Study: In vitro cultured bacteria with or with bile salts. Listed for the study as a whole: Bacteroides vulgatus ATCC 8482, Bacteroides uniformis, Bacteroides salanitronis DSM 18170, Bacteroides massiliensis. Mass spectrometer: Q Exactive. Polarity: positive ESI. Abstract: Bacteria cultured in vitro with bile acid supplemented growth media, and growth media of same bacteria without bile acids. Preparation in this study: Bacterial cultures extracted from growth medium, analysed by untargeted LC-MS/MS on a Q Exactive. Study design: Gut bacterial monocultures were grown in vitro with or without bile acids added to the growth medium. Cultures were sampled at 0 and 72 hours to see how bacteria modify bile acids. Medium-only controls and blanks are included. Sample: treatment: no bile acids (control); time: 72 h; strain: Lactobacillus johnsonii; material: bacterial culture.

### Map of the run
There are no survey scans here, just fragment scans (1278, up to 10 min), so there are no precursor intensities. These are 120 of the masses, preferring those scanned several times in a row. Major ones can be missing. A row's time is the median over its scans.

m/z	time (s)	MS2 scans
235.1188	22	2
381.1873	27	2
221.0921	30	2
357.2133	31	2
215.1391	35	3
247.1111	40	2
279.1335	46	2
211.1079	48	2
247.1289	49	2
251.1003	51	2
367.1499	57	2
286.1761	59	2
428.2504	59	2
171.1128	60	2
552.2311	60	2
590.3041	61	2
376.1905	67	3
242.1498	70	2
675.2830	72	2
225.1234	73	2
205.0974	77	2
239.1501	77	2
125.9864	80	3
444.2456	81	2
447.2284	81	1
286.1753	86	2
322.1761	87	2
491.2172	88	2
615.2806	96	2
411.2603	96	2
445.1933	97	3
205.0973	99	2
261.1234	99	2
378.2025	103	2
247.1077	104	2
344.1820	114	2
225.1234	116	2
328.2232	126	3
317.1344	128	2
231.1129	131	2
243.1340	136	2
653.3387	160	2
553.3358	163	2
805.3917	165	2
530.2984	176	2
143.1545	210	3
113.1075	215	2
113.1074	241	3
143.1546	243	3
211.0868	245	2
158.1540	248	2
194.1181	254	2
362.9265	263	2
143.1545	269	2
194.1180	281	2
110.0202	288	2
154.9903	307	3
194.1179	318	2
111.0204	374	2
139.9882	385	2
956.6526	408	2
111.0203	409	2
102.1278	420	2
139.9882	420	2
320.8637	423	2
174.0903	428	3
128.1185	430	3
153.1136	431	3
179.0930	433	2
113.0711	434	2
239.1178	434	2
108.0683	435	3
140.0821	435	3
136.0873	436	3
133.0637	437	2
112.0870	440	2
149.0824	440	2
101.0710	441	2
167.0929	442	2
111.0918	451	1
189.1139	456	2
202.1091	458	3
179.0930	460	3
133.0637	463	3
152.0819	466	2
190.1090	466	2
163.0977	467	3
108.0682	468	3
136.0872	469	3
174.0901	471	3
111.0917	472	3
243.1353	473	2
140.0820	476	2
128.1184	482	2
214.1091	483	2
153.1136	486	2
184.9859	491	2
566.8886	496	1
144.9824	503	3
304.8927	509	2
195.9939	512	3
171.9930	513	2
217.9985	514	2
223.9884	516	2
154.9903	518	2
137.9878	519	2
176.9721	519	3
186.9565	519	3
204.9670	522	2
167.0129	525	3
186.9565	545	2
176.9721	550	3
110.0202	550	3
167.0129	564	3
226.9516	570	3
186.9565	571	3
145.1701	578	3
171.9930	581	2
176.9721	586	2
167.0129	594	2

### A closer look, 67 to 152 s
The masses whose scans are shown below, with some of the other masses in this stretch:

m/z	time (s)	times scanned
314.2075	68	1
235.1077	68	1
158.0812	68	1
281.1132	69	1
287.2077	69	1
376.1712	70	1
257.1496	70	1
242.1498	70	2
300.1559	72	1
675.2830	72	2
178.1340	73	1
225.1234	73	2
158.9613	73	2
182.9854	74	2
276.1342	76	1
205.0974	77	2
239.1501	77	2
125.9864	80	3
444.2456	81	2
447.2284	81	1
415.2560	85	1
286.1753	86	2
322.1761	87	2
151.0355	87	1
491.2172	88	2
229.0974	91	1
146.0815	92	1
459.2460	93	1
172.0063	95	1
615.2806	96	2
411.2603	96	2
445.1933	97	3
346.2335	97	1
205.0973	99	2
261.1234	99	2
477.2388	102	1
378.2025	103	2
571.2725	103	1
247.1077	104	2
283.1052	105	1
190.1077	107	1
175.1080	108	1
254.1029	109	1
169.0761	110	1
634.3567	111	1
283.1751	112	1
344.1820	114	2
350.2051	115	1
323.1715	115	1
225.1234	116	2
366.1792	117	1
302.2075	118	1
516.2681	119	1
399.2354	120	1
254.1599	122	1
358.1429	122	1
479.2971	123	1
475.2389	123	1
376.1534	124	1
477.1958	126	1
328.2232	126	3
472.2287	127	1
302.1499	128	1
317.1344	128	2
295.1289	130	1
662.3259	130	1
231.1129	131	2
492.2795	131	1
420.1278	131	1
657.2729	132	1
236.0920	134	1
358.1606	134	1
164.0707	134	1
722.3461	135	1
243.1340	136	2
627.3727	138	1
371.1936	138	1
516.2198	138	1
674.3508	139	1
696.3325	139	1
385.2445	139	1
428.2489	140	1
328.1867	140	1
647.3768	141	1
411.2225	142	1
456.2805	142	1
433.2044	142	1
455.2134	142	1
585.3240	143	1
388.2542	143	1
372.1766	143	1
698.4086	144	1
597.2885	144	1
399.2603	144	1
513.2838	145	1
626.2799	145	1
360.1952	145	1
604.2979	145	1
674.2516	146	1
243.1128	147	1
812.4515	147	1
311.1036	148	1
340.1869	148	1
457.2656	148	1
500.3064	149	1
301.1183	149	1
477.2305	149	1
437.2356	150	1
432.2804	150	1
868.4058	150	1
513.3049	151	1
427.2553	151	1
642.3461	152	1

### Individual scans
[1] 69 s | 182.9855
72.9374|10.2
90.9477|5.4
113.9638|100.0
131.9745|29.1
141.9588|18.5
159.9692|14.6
Likely inorganic or metal-containing ion.

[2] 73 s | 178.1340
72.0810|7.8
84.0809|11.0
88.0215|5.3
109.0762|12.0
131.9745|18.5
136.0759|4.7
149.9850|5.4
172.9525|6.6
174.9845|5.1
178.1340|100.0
Best ion formula, uncertain: C10H16N3+. The call may need more than this one scan.

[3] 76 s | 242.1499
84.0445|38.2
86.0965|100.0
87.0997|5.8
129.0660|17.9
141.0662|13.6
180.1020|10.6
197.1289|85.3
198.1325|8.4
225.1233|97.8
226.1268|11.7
Tentatively CC(C)CC1NC(=O)C(CCC(N)=O)NC1=O or a related isomer (C11H19N3O3, [M+H]+).
Fragment ions: 225.1233 C11H17N2O3+; 197.1289 C10H17N2O2+; 180.1020 C10H14NO2+; 141.0662 C6H9N2O2+; 129.0660 C5H9N2O2+; 86.0965 C5H12N+; 84.0445 C4H6NO+

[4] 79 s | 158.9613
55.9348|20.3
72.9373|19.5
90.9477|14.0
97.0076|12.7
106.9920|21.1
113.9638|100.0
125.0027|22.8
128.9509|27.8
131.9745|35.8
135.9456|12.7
Likely salt cluster ion.

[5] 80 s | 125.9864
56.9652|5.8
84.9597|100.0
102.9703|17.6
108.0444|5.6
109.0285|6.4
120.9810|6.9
Likely calcium adduct ion: CaC3H4NO2+.

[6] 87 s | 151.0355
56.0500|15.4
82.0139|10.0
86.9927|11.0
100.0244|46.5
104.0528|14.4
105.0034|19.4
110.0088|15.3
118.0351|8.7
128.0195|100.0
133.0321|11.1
Likely magnesium adduct ion: MgC5H7N2O2+. A better scan would help confirm this.

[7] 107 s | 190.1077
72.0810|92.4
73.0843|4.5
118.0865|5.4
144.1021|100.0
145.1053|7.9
The ion is C8H16NO4+. Likely class: Carboxylic acids and derivatives.
Fragment ions: 144.1021 C7H14NO2+; 118.0865 C5H12NO2+; 72.0810 C4H10N+

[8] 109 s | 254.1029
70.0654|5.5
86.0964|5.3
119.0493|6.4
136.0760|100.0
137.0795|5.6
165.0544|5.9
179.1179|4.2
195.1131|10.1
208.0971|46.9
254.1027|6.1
Likely N-Lactoyl-tyrosine (N-Lac-Tyr), CC(O)C(=O)NC(Cc1ccc(O)cc1)C(=O)O (C12H15NO5, [M+H]+).
Fragment ions: 254.1027 precursor; 208.0971 C11H14NO3+; 165.0544 C9H9O3+; 136.0760 C8H10NO+ tyrosine immonium; 119.0493 C8H7O+; 86.0964 C5H12N+; 70.0654 C4H8N+
Structure candidates for C12H15NO5 [M+H]+, most likely first: N-Lactoyl-tyrosine (N-Lac-Tyr), CC(O)C(=O)NC(Cc1ccc(O)cc1)C(=O)O (87%); not listed (13%)

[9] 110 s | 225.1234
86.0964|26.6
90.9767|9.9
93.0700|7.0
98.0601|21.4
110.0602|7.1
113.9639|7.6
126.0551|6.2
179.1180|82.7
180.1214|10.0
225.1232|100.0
Ion C11H17N2O3+, likely [M+H]+ of C11H16N2O3; structure open.
Fragment ions: 225.1232 precursor; 179.1180 C10H15N2O+; 126.0551 C6H8NO2+; 110.0602 C6H8NO+; 98.0601 C5H8NO+; 93.0700 C7H9+; 86.0964 C5H12N+

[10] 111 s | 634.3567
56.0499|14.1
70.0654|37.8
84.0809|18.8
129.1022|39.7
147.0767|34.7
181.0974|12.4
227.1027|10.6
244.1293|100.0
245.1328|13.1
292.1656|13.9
Ion C30H48N7O8+, likely [M+H]+ of C30H47N7O8; structure open. Likely class: Carboxylic acids and derivatives.
Fragment ions: 292.1656 C15H22N3O3+; 244.1293 C10H18N3O4+; 227.1027 C10H15N2O4+; 181.0974 C9H13N2O2+; 147.0767 C5H11N2O3+; 129.1022 C6H13N2O+; 84.0809 C5H10N+; 70.0654 C4H8N+; 56.0499 C3H6N+
Structure candidates for C30H47N7O8 [M+H]+, most likely first: CC(C)C(NC(=O)C(CCCCN)NC(=O)C(N)Cc1ccc(O)cc1)C(=O)N1CCCC1C(=O)NC(CCC(N)=O)C(=O)O (in silico) (21%); CC(C)C(NC(=O)C(Cc1ccc(O)cc1)NC(=O)C(N)CCCCN)C(=O)N1CCCC1C(=O)NC(CCC(N)=O)C(=O)O (in silico) (4%); not listed (75%)

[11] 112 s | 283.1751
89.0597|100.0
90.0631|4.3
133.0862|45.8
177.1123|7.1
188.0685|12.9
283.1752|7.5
[M+H]+, C12H26O7, OCCOCCOCCOCCOCCOCCO, Hexaethylene glycol [level 2] A positional isomer or stereoisomer could give the same spectrum.
Fragment ions: 283.1752 precursor; 177.1123 C8H17O4+; 133.0862 C6H13O3+; 89.0597 C4H9O2+

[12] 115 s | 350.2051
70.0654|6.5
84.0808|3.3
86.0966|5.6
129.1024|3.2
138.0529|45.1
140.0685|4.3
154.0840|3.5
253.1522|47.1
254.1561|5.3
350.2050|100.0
Ion C16H29N3NaO4+, likely [M+Na]+ of C16H29N3O4; structure open. Likely class: Carboxylic acids and derivatives.
Fragment ions: 350.2050 precursor; 253.1522 C11H22N2NaO3+; 154.0840 C6H13NNaO2+; 140.0685 C5H11NNaO2+; 138.0529 C5H9NNaO2+; 129.1024 C6H13N2O+; 86.0966 C5H12N+; 84.0808 C5H10N+; 70.0654 C4H8N+
Structure candidates for C16H29N3O4 [M+Na]+, most likely first: Val-Leu-Pro, CC(C)CC(NC(=O)C(N)C(C)C)C(=O)N1CCCC1C(=O)O (22%); Val-Ile-Pro, CCC(C)C(NC(=O)C(N)C(C)C)C(=O)N1CCCC1C(=O)O (14%); not listed (64%)

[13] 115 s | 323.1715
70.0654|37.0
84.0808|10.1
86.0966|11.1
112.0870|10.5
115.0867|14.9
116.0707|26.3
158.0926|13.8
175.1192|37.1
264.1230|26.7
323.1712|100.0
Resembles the [M+H]+ spectrum of FA 9:4 amide of arginine (m/z 307.1765); the precursor differs by +O. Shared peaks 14, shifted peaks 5. So [M+H]+ of C15H22N4O4. The formula is firmer than the structure.
Fragment ions: 323.1712 precursor; 264.1230 C14H18NO4+; 175.1192 C6H15N4O2+; 158.0926 C6H12N3O2+; 116.0707 C5H10NO2+; 115.0867 C5H11N2O+; 112.0870 C5H10N3+; 86.0966 C5H12N+; 84.0808 C5H10N+; 70.0654 C4H8N+

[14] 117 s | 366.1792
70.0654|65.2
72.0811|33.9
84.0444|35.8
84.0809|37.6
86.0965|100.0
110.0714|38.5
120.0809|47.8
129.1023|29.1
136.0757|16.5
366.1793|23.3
Elutes with scan 12, and together they fit one molecule, C16H29N3O4, as [M+Na]+ there and [M+K]+ here. Tentatively Leu-Val-Pro, CC(C)CC(N)C(=O)NC(C(=O)N1CCCC1C(=O)O)C(C)C or a related isomer (C16H29N3O4, [M+K]+). Likely class: Carboxylic acids and derivatives. This ion alone may not settle the call.
Fragment ions: 366.1793 precursor; 136.0757 C8H10NO+; 129.1023 C6H13N2O+; 120.0809 C8H10N+; 110.0714 C5H8N3+; 86.0965 C5H12N+; 84.0809 C5H10N+; 84.0444 C4H6NO+; 72.0811 C4H10N+; 70.0654 C4H8N+

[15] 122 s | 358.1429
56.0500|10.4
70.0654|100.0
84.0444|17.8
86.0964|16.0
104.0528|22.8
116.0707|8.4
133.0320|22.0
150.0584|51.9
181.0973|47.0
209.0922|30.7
Ion C15H24N3O5S+, likely [M+H]+ of C15H23N3O5S; structure open. Likely class: Polypeptides.
Fragment ions: 209.0922 C10H13N2O3+; 181.0973 C9H13N2O2+; 150.0584 C5H12NO2S+; 133.0320 C5H9O2S+; 116.0707 C5H10NO2+; 104.0528 C4H10NS+; 86.0964 C5H12N+; 84.0444 C4H6NO+; 70.0654 C4H8N+; 56.0500 C3H6N+
Structure candidates, most likely first: Glu-Pro-Met, CSCCC(NC(=O)C1CCCN1C(=O)C(N)CCC(=O)O)C(=O)O as [M+H-H2O]+ (12%); CSCCC(NC(=O)C1CCCN1C(=O)C1CCC(=O)N1)C(=O)O as [M+H]+ (in silico) (12%); not listed (76%)

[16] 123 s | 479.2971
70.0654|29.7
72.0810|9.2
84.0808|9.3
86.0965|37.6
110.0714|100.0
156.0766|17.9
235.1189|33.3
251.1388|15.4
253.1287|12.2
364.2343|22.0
Ion C23H39N6O5+, likely [M+H]+ of C23H38N6O5; structure open. Likely class: Polypeptides.
Fragment ions: 364.2343 C18H30N5O3+; 251.1388 C13H19N2O3+; 235.1189 C11H15N4O2+; 156.0766 C6H10N3O2+; 110.0714 C5H8N3+; 86.0965 C5H12N+; 84.0808 C5H10N+; 72.0810 C4H10N+; 70.0654 C4H8N+

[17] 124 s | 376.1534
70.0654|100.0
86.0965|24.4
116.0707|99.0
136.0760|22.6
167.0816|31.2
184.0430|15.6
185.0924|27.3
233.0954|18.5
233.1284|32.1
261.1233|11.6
Ion C15H26N3O6S+, likely [M+H]+ of C15H25N3O6S; structure open.
Fragment ions: 261.1233 C14H17N2O3+; 233.1284 C13H17N2O2+; 233.0954 C9H17N2O3S+; 185.0924 C8H13N2O3+; 184.0430 C8H10NO2S+; 167.0816 C8H11N2O2+; 136.0760 C8H10NO+; 116.0707 C5H10NO2+; 86.0965 C5H12N+; 70.0654 C4H8N+

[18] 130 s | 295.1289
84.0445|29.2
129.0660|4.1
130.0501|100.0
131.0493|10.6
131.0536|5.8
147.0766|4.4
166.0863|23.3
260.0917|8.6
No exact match. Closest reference: Phenylacetylglutamine, NC(=O)CCC(NC(=O)Cc1ccccc1)C(=O)O ([M+H]+ 265.1183), shifted by +30.0106 (+CH2O). (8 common, 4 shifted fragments) Ion C14H19N2O5+, neutral C14H18N2O5. The formula is firmer than the structure.
Fragment ions: 166.0863 C9H12NO2+; 147.0766 C5H11N2O3+; 131.0493 C9H7O+; 130.0501 C5H8NO3+; 129.0660 C5H9N2O2+; 84.0445 C4H6NO+

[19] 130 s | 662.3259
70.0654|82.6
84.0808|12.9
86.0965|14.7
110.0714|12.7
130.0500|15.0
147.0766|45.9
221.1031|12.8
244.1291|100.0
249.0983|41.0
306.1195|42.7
Ion C29H44N9O9+, likely [M+H]+ of C29H43N9O9; structure open. Likely class: Polypeptides.
Fragment ions: 249.0983 C11H13N4O3+; 244.1291 C10H18N3O4+; 147.0766 C5H11N2O3+; 130.0500 C5H8NO3+; 110.0714 C5H8N3+; 86.0965 C5H12N+; 84.0808 C5H10N+; 70.0654 C4H8N+
Structure candidates for C29H43N9O9 [M+H]+, most likely first: CCC(C)C(NC(=O)CNC(=O)C(Cc1cnc[nH]1)NC(=O)C1CCC(=O)N1)C(=O)N1CCCC1C(=O)NC(CCC(N)=O)C(=O)O (in silico) (8%); CC(C)CC(NC(=O)CNC(=O)C(Cc1cnc[nH]1)NC(=O)C1CCC(=O)N1)C(=O)N1CCCC1C(=O)NC(CCC(N)=O)C(=O)O (in silico) (3%); not listed (89%)

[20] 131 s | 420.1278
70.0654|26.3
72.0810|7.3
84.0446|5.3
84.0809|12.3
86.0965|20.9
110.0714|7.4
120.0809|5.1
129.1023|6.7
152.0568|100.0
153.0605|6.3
Ion C14H23N5O8P+, likely [M+H]+ of C14H22N5O8P; structure open. Likely class: Purine nucleotides.
Fragment ions: 152.0568 C5H6N5O+; 129.1023 C6H13N2O+; 120.0809 C8H10N+; 110.0714 C5H8N3+; 86.0965 C5H12N+; 84.0809 C5H10N+; 84.0446 C4H6NO+; 72.0810 C4H10N+; 70.0654 C4H8N+

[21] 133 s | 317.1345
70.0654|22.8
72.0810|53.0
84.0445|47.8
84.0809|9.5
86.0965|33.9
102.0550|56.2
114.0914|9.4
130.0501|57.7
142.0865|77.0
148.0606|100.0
Ion C13H21N2O7+, likely [M+H]+ of C13H20N2O7; structure open. Likely class: Carboxylic acids and derivatives.
Fragment ions: 148.0606 C5H10NO4+; 142.0865 C7H12NO2+; 130.0501 C5H8NO3+; 114.0914 C6H12NO+; 102.0550 C4H8NO2+; 86.0965 C5H12N+; 84.0809 C5H10N+; 84.0445 C4H6NO+; 72.0810 C4H10N+; 70.0654 C4H8N+
Structure candidates for C13H20N2O7 [M+H]+, most likely first: CC(=O)C(=O)NC(C(=O)NC(CCC(=O)O)C(=O)O)C(C)C (in silico) (12%); not listed (88%)

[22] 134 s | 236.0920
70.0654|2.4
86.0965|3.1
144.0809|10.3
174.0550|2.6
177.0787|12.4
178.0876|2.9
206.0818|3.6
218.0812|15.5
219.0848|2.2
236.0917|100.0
The ion is C12H14NO4+.
Fragment ions: 236.0917 precursor; 218.0812 C12H12NO3+; 206.0818 C11H12NO3+; 177.0787 C10H11NO2+•; 174.0550 C10H8NO2+; 144.0809 C10H10N+; 70.0654 C4H8N+

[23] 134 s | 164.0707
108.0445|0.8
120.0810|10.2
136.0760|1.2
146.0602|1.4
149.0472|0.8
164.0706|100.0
Ion C9H10NO2+, likely [M+H]+ of C9H9NO2; structure open.
Fragment ions: 164.0706 precursor; 146.0602 C9H8NO+; 136.0760 C8H10NO+; 120.0810 C8H10N+; 108.0445 C6H6NO+

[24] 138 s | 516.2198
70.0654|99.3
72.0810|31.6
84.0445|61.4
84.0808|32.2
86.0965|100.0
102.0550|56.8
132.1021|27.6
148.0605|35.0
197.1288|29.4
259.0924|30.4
Small ions: 148.0605 C5H10NO4+, 132.1021 C6H14NO2+, 102.0550 C4H8NO2+, 86.0965 C5H12N+, 84.0808 C5H10N+, 84.0445 C4H6NO+, 72.0810 C4H10N+, 70.0654 C4H8N+.

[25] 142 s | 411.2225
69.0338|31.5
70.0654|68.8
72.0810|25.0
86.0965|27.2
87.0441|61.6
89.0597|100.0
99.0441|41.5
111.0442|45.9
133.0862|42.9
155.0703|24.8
Small ions: 155.0703 C8H11O3+, 133.0862 C6H13O3+, 111.0442 C6H7O2+, 99.0441 C5H7O2+, 89.0597 C4H9O2+, 87.0441 C4H7O2+, 86.0965 C5H12N+, 72.0810 C4H10N+, 70.0654 C4H8N+, 69.0338 C4H5O+.

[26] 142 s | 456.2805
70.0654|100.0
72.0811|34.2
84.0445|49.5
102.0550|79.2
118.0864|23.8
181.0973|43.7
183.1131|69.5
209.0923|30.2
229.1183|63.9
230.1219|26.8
Small ions: 118.0864 C5H12NO2+, 102.0550 C4H8NO2+, 84.0445 C4H6NO+, 72.0811 C4H10N+, 70.0654 C4H8N+.

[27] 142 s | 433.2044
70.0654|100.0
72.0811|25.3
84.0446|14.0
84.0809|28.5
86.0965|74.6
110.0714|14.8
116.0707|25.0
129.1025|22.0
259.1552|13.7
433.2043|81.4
Best ion formula, uncertain: C19H30N4NaO6+. This ion alone may not settle the call.
Fragment ions: 433.2043 precursor; 129.1025 C6H13N2O+; 116.0707 C5H10NO2+; 110.0714 C5H8N3+; 86.0965 C5H12N+; 84.0809 C5H10N+; 84.0446 C4H6NO+; 72.0811 C4H10N+; 70.0654 C4H8N+

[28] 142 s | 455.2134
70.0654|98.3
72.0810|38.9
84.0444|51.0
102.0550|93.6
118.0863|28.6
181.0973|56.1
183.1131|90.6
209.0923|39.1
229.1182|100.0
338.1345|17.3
Ion C20H31N4O8+, likely [M+H]+ of C20H30N4O8; structure open. Likely class: Polypeptides.
Fragment ions: 338.1345 C15H20N3O6+; 229.1182 C10H17N2O4+; 209.0923 C10H13N2O3+; 183.1131 C9H15N2O2+; 181.0973 C9H13N2O2+; 118.0863 C5H12NO2+; 102.0550 C4H8NO2+; 84.0444 C4H6NO+; 72.0810 C4H10N+; 70.0654 C4H8N+
Structure candidates for C20H32N4O9 [M+H-H2O]+, most likely first: CC(C)C(NC(=O)C(CCC(=O)O)NC(=O)C1CCCN1C(=O)C(N)CCC(=O)O)C(=O)O (in silico) (10%); not listed (90%)

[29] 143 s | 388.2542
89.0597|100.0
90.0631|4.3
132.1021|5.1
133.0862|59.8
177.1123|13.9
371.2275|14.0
Likely Octaethylene glycol, OCCOCCOCCOCCOCCOCCOCCOCCO (C16H34O9, [M+NH4]+). Likely class: Organooxygen compounds.
Fragment ions: 371.2275 C16H35O9+; 177.1123 C8H17O4+; 133.0862 C6H13O3+; 89.0597 C4H9O2+
Structure candidates for C16H34O9 [M+NH4]+, most likely first: Octaethylene glycol, OCCOCCOCCOCCOCCOCCOCCOCCO (89%); not listed (11%)

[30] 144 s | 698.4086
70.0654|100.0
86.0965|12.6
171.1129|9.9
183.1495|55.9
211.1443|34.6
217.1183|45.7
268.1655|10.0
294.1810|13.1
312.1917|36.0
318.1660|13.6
Ion C32H56N7O10+, likely [M+H]+ of C32H55N7O10; structure open.
Fragment ions: 318.1660 C13H24N3O6+; 312.1917 C15H26N3O4+; 294.1810 C15H24N3O3+; 268.1655 C13H22N3O3+; 217.1183 C9H17N2O4+; 211.1443 C11H19N2O2+; 183.1495 C10H19N2O+; 171.1129 C8H15N2O2+; 86.0965 C5H12N+; 70.0654 C4H8N+

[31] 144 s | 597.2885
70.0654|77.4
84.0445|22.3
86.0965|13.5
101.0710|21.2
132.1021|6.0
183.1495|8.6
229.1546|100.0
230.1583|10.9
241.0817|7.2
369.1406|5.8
Ion C26H41N6O10+, likely [M+H]+ of C26H40N6O10; structure open.
Fragment ions: 369.1406 C15H21N4O7+; 241.0817 C10H13N2O5+; 229.1546 C11H21N2O3+; 183.1495 C10H19N2O+; 132.1021 C6H14NO2+; 101.0710 C4H9N2O+; 86.0965 C5H12N+; 84.0445 C4H6NO+; 70.0654 C4H8N+

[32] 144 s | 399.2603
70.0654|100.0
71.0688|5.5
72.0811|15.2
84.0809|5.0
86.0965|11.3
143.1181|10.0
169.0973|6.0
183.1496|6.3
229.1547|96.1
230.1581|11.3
Tentatively CCC(C)C(NC(=O)C1CCCN1C(=O)C(NC(=O)C(C)N)C(C)C)C(=O)O or a related isomer (C19H34N4O5, [M+H]+).
Fragment ions: 229.1547 C11H21N2O3+; 183.1496 C10H19N2O+; 169.0973 C8H13N2O2+; 143.1181 C7H15N2O+; 86.0965 C5H12N+; 84.0809 C5H10N+; 72.0811 C4H10N+; 70.0654 C4H8N+
Structure candidates for C19H34N4O5 [M+H]+, most likely first: CCC(C)C(NC(=O)C1CCCN1C(=O)C(NC(=O)C(C)N)C(C)C)C(=O)O (36%); CC(C)CC(NC(=O)C1CCCN1C(=O)C(NC(=O)C(C)N)C(C)C)C(=O)O (in silico) (3%); not listed (61%)

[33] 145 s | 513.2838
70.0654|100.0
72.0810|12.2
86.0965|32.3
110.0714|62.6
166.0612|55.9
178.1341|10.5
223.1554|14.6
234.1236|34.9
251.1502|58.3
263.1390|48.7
Tentatively Angiotensin I/II (5-8), CCC(C)C(N)C(=O)NC(Cc1cnc[nH]1)C(=O)N1CCCC1C(=O)NC(Cc1ccccc1)C(=O)O or a related isomer (C26H36N6O5, [M+H]+). Likely class: Polypeptides.
Fragment ions: 263.1390 C14H19N2O3+; 251.1502 C12H19N4O2+; 234.1236 C12H16N3O2+; 223.1554 C11H19N4O+; 178.1341 C10H16N3+; 166.0612 C7H8N3O2+; 110.0714 C5H8N3+; 86.0965 C5H12N+; 72.0810 C4H10N+; 70.0654 C4H8N+

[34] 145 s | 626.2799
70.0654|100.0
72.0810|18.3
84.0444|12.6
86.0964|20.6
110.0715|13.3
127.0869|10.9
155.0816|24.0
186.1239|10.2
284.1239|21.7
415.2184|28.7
Likely beta-casochemotide-1, CC(C)C(NC(=O)C1CCCN1C(=O)C(N)Cc1ccc(O)cc1)C(=O)NC(CCC(=O)O)C(=O)N1CCCC1C(=O)O or a close isomer (C29H41N5O9, [M+Na]+). Likely class: Polypeptides. This ion alone may not settle the call.
Fragment ions: 415.2184 C18H31N4O7+; 284.1239 C12H18N3O5+; 186.1239 C8H16N3O2+; 155.0816 C7H11N2O2+; 127.0869 C6H11N2O+; 110.0715 C5H8N3+; 86.0964 C5H12N+; 84.0444 C4H6NO+; 72.0810 C4H10N+; 70.0654 C4H8N+

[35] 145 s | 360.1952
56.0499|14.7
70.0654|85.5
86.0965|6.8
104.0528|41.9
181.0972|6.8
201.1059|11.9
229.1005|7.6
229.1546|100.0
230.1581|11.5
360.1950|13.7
Ion C16H30N3O4S+, likely [M+H]+ of C16H29N3O4S; structure open. Likely class: Carboxylic acids and derivatives.
Fragment ions: 360.1950 precursor; 229.1546 C11H21N2O3+; 229.1005 C10H17N2O2S+; 201.1059 C9H17N2OS+; 181.0972 C9H13N2O2+; 104.0528 C4H10NS+; 86.0965 C5H12N+; 70.0654 C4H8N+; 56.0499 C3H6N+
Structure candidates for C16H29N3O4S [M+H]+, most likely first: Met-Pro-Leu, CSCCC(N)C(=O)N1CCCC1C(=O)NC(CC(C)C)C(=O)O (20%); Met-Pro-Ile, CCC(C)C(NC(=O)C1CCCN1C(=O)C(N)CCSC)C(=O)O (17%); not listed (63%)

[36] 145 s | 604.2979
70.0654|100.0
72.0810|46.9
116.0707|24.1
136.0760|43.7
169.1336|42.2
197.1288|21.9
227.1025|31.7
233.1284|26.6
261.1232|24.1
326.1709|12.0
Elutes with scan 34, and together they fit one molecule, C29H41N5O9, as [M+Na]+ there and [M+H]+ here. Likely beta-casochemotide-1, CC(C)C(NC(=O)C1CCCN1C(=O)C(N)Cc1ccc(O)cc1)C(=O)NC(CCC(=O)O)C(=O)N1CCCC1C(=O)O or a close isomer (C29H41N5O9, [M+H]+). Likely class: Polypeptides.
Fragment ions: 326.1709 C15H24N3O5+; 261.1232 C14H17N2O3+; 233.1284 C13H17N2O2+; 227.1025 C10H15N2O4+; 197.1288 C10H17N2O2+; 169.1336 C9H17N2O+; 136.0760 C8H10NO+; 116.0707 C5H10NO2+; 72.0810 C4H10N+; 70.0654 C4H8N+

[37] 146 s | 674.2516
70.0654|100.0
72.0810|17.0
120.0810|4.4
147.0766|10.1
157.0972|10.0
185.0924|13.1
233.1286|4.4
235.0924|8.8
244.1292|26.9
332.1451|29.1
Ranked ion formulas (unconfirmed): C27H40N5O15+ 0.11. Small ions: 157.0972 C7H13N2O2+, 147.0766 C5H11N2O3+, 72.0810 C4H10N+, 70.0654 C4H8N+.

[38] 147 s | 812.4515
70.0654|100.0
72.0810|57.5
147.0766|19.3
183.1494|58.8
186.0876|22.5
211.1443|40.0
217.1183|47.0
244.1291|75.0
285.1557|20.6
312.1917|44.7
Best ion formula, uncertain: C36H62N9O12+.
Fragment ions: 312.1917 C15H26N3O4+; 244.1291 C10H18N3O4+; 217.1183 C9H17N2O4+; 211.1443 C11H19N2O2+; 186.0876 C7H12N3O3+; 183.1494 C10H19N2O+; 147.0766 C5H11N2O3+; 72.0810 C4H10N+; 70.0654 C4H8N+

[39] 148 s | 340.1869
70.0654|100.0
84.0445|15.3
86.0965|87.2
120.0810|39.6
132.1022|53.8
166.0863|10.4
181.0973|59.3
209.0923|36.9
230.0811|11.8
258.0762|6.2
Tentatively CCC(C)C(NC(=O)C1CCC(=O)N1)C(=O)N1CCCC1C(=O)O or a related isomer (C16H25N3O5, [M+H]+).
Fragment ions: 230.0811 C13H12NO3+; 209.0923 C10H13N2O3+; 181.0973 C9H13N2O2+; 166.0863 C9H12NO2+; 132.1022 C6H14NO2+; 120.0810 C8H10N+; 86.0965 C5H12N+; 84.0445 C4H6NO+; 70.0654 C4H8N+
Structure candidates for C16H25N3O5 [M+H]+, most likely first: CCC(C)C(NC(=O)C1CCC(=O)N1)C(=O)N1CCCC1C(=O)O (13%); not listed (87%)

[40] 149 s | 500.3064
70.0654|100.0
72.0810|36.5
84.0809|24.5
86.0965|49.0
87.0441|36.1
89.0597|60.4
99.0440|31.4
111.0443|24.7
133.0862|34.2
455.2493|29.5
Ion C23H42N5O7+, likely [M+H]+ of C23H41N5O7; structure open. A better scan would help confirm this.
Fragment ions: 455.2493 C21H35N4O7+; 133.0862 C6H13O3+; 111.0443 C6H7O2+; 99.0440 C5H7O2+; 89.0597 C4H9O2+; 87.0441 C4H7O2+; 86.0965 C5H12N+; 84.0809 C5H10N+; 72.0810 C4H10N+; 70.0654 C4H8N+

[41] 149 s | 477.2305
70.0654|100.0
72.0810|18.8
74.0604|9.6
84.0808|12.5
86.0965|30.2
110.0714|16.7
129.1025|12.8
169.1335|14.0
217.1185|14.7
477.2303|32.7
Small ions: 169.1335 C9H17N2O+, 129.1025 C6H13N2O+, 110.0714 C5H8N3+, 86.0965 C5H12N+, 84.0808 C5H10N+, 74.0604 C3H8NO+, 72.0810 C4H10N+, 70.0654 C4H8N+.

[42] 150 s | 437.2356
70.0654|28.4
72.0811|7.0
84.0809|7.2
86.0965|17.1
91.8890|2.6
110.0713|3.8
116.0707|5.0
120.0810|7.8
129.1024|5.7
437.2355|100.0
Ranked ion formulas (unconfirmed): C16H33N6O8+ 0.24. Small ions: 129.1024 C6H13N2O+, 120.0810 C8H10N+, 116.0707 C5H10NO2+, 110.0713 C5H8N3+, 86.0965 C5H12N+, 84.0809 C5H10N+, 72.0811 C4H10N+, 70.0654 C4H8N+.

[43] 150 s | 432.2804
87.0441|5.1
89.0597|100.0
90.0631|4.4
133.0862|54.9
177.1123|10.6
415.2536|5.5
Likely Nonaethylene glycol, OCCOCCOCCOCCOCCOCCOCCOCCOCCO (C18H38O10, [M+NH4]+). Likely class: Organooxygen compounds.
Fragment ions: 415.2536 C18H39O10+; 177.1123 C8H17O4+; 133.0862 C6H13O3+; 89.0597 C4H9O2+; 87.0441 C4H7O2+
Structure candidates for C18H38O10 [M+NH4]+, most likely first: Nonaethylene glycol, OCCOCCOCCOCCOCCOCCOCCOCCOCCO (87%); not listed (13%)

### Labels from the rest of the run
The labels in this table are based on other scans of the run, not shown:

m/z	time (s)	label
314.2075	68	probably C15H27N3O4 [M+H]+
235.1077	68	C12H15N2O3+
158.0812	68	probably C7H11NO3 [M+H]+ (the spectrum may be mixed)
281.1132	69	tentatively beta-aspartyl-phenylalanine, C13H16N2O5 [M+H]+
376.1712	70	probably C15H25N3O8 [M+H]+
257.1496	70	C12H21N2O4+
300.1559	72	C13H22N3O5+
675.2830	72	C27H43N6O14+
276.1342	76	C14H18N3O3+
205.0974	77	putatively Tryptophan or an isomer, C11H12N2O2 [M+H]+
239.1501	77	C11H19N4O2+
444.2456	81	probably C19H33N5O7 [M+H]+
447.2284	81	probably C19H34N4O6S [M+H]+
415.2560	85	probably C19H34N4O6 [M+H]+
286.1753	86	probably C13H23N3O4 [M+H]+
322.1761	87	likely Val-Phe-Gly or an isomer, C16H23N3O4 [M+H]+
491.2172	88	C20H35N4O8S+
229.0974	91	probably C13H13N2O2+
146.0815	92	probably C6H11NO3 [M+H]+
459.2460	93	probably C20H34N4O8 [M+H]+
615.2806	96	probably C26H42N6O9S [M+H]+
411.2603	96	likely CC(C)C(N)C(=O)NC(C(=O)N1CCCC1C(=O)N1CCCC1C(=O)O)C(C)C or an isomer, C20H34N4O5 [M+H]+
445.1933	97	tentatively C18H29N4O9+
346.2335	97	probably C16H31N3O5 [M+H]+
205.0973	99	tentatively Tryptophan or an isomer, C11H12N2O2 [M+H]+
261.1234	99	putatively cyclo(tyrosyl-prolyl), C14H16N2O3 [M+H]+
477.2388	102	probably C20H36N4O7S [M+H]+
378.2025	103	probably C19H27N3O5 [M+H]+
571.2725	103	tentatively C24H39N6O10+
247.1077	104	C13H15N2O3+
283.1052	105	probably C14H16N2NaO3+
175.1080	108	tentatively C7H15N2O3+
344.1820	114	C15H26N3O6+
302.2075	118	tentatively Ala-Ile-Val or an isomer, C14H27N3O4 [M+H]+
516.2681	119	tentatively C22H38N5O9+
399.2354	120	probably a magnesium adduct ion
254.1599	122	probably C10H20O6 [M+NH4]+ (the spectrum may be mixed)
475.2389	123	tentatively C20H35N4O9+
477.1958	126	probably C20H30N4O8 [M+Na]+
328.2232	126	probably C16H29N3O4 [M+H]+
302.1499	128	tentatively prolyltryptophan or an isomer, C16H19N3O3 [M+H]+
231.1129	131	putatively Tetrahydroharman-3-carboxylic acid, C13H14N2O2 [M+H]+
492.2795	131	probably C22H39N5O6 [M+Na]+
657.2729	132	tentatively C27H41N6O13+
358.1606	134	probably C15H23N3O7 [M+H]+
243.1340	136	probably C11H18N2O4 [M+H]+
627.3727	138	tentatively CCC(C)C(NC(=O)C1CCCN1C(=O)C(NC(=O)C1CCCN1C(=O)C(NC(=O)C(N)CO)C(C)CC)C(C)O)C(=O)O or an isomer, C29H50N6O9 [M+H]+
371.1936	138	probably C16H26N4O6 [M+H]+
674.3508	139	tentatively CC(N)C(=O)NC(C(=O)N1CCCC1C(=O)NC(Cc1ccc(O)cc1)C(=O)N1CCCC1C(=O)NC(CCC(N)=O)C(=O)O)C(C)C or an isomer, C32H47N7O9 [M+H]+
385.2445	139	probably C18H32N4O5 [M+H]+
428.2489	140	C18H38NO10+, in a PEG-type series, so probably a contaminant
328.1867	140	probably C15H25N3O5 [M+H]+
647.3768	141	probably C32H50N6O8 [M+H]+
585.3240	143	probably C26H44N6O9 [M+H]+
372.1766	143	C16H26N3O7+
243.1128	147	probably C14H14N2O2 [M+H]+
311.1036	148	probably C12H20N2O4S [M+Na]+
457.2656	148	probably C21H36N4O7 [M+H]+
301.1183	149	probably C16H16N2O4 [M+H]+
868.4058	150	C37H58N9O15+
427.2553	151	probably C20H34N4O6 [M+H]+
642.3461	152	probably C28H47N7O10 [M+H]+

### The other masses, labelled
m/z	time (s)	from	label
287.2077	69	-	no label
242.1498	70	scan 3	tentatively CC(C)CC1NC(=O)C(CCC(N)=O)NC1=O or an isomer, C11H19N3O3 [M+H]+
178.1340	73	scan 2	tentatively C10H16N3+
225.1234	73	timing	probably [M+H-NH3]+ of the molecule that gives 242.1498 (tentatively CC(C)CC1NC(=O)C(CCC(N)=O)NC1=O or an isomer)
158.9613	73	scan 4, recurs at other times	probably a salt cluster ion (perhaps background, or a peak's tail)
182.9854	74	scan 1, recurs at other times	probably an inorganic or metal-containing ion (perhaps background, or a peak's tail)
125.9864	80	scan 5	probably a calcium adduct ion
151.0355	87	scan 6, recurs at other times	probably a magnesium adduct ion (perhaps background, or a peak's tail)
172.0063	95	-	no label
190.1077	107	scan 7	C8H16NO4+
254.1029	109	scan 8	likely N-Lactoyl-tyrosine (N-Lac-Tyr), C12H15NO5 [M+H]+
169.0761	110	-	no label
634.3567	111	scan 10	probably C30H47N7O8 [M+H]+
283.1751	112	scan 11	putatively Hexaethylene glycol, C12H26O7 [M+H]+, usually a lab contaminant
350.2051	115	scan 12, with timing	probably [M+Na]+ of the molecule that gives 366.1792 (tentatively Leu-Val-Pro or an isomer)
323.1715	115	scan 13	probably C15H22N4O4 [M+H]+
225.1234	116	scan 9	probably C11H16N2O3 [M+H]+
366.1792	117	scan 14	tentatively Leu-Val-Pro or an isomer, C16H29N3O4 [M+K]+
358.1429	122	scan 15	probably C15H23N3O5S [M+H]+
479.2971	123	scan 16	probably C23H38N6O5 [M+H]+
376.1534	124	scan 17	probably C15H25N3O6S [M+H]+
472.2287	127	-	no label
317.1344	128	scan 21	probably C13H20N2O7 [M+H]+
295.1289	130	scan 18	probably C14H18N2O5 [M+H]+
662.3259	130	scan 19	probably C29H43N9O9 [M+H]+
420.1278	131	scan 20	probably C14H22N5O8P [M+H]+
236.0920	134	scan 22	C12H14NO4+
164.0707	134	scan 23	probably C9H9NO2 [M+H]+
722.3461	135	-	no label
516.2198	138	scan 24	no label
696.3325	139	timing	probably [M+Na]+ of the molecule that gives 674.3508 (C32H47N7O9)
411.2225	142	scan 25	no label
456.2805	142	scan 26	no label
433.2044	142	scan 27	tentatively C19H30N4NaO6+
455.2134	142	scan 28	probably C20H30N4O8 [M+H]+
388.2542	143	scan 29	likely Octaethylene glycol, C16H34O9 [M+NH4]+, usually a lab contaminant
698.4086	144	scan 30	probably C32H55N7O10 [M+H]+
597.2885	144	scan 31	probably C26H40N6O10 [M+H]+
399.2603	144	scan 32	tentatively CCC(C)C(NC(=O)C1CCCN1C(=O)C(NC(=O)C(C)N)C(C)C)C(=O)O or an isomer, C19H34N4O5 [M+H]+
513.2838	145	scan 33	tentatively Angiotensin I/II (5-8) or an isomer, C26H36N6O5 [M+H]+
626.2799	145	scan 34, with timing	probably [M+Na]+ of the molecule that gives 604.2979 (likely beta-casochemotide-1 or an isomer)
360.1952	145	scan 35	probably C16H29N3O4S [M+H]+
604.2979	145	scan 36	likely beta-casochemotide-1 or an isomer, C29H41N5O9 [M+H]+
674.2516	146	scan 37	no label
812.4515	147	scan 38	tentatively C36H62N9O12+
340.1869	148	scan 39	tentatively CCC(C)C(NC(=O)C1CCC(=O)N1)C(=O)N1CCCC1C(=O)O or an isomer, C16H25N3O5 [M+H]+
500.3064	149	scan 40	probably C23H41N5O7 [M+H]+
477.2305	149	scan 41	no label
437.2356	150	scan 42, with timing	probably [M+Na]+ of the molecule that gives 432.2804 (likely Nonaethylene glycol), usually a lab contaminant
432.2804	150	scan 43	likely Nonaethylene glycol, C18H38O10 [M+NH4]+, usually a lab contaminant
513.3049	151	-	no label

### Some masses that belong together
- At 70 s, 2 masses probably come from one molecule, tentatively CC(C)CC1NC(=O)C(CCC(N)=O)NC1=O or an isomer (C11H19N3O3): 242.1498 [M+H]+ and 225.1234 [M+H-NH3]+.
- At 117 s, 2 masses probably come from one molecule, tentatively Leu-Val-Pro or an isomer (C16H29N3O4): 366.1792 [M+K]+ and 350.2051 [M+Na]+.
- At 139 s, 2 masses probably come from one molecule, tentatively CC(N)C(=O)NC(C(=O)N1CCCC1C(=O)NC(Cc1ccc(O)cc1)C(=O)N1CCCC1C(=O)NC(CCC(N)=O)C(=O)O)C(C)C or an isomer (C32H47N7O9): 674.3508 [M+H]+ and 696.3325 [M+Na]+.
- At 145 s, 2 masses probably come from one molecule, likely beta-casochemotide-1 or an isomer (C29H41N5O9): 604.2979 [M+H]+ and 626.2799 [M+Na]+.
- At 150 s, 2 masses probably come from one molecule, likely Nonaethylene glycol (C18H38O10), usually a lab contaminant: 432.2804 [M+NH4]+ and 437.2356 [M+Na]+.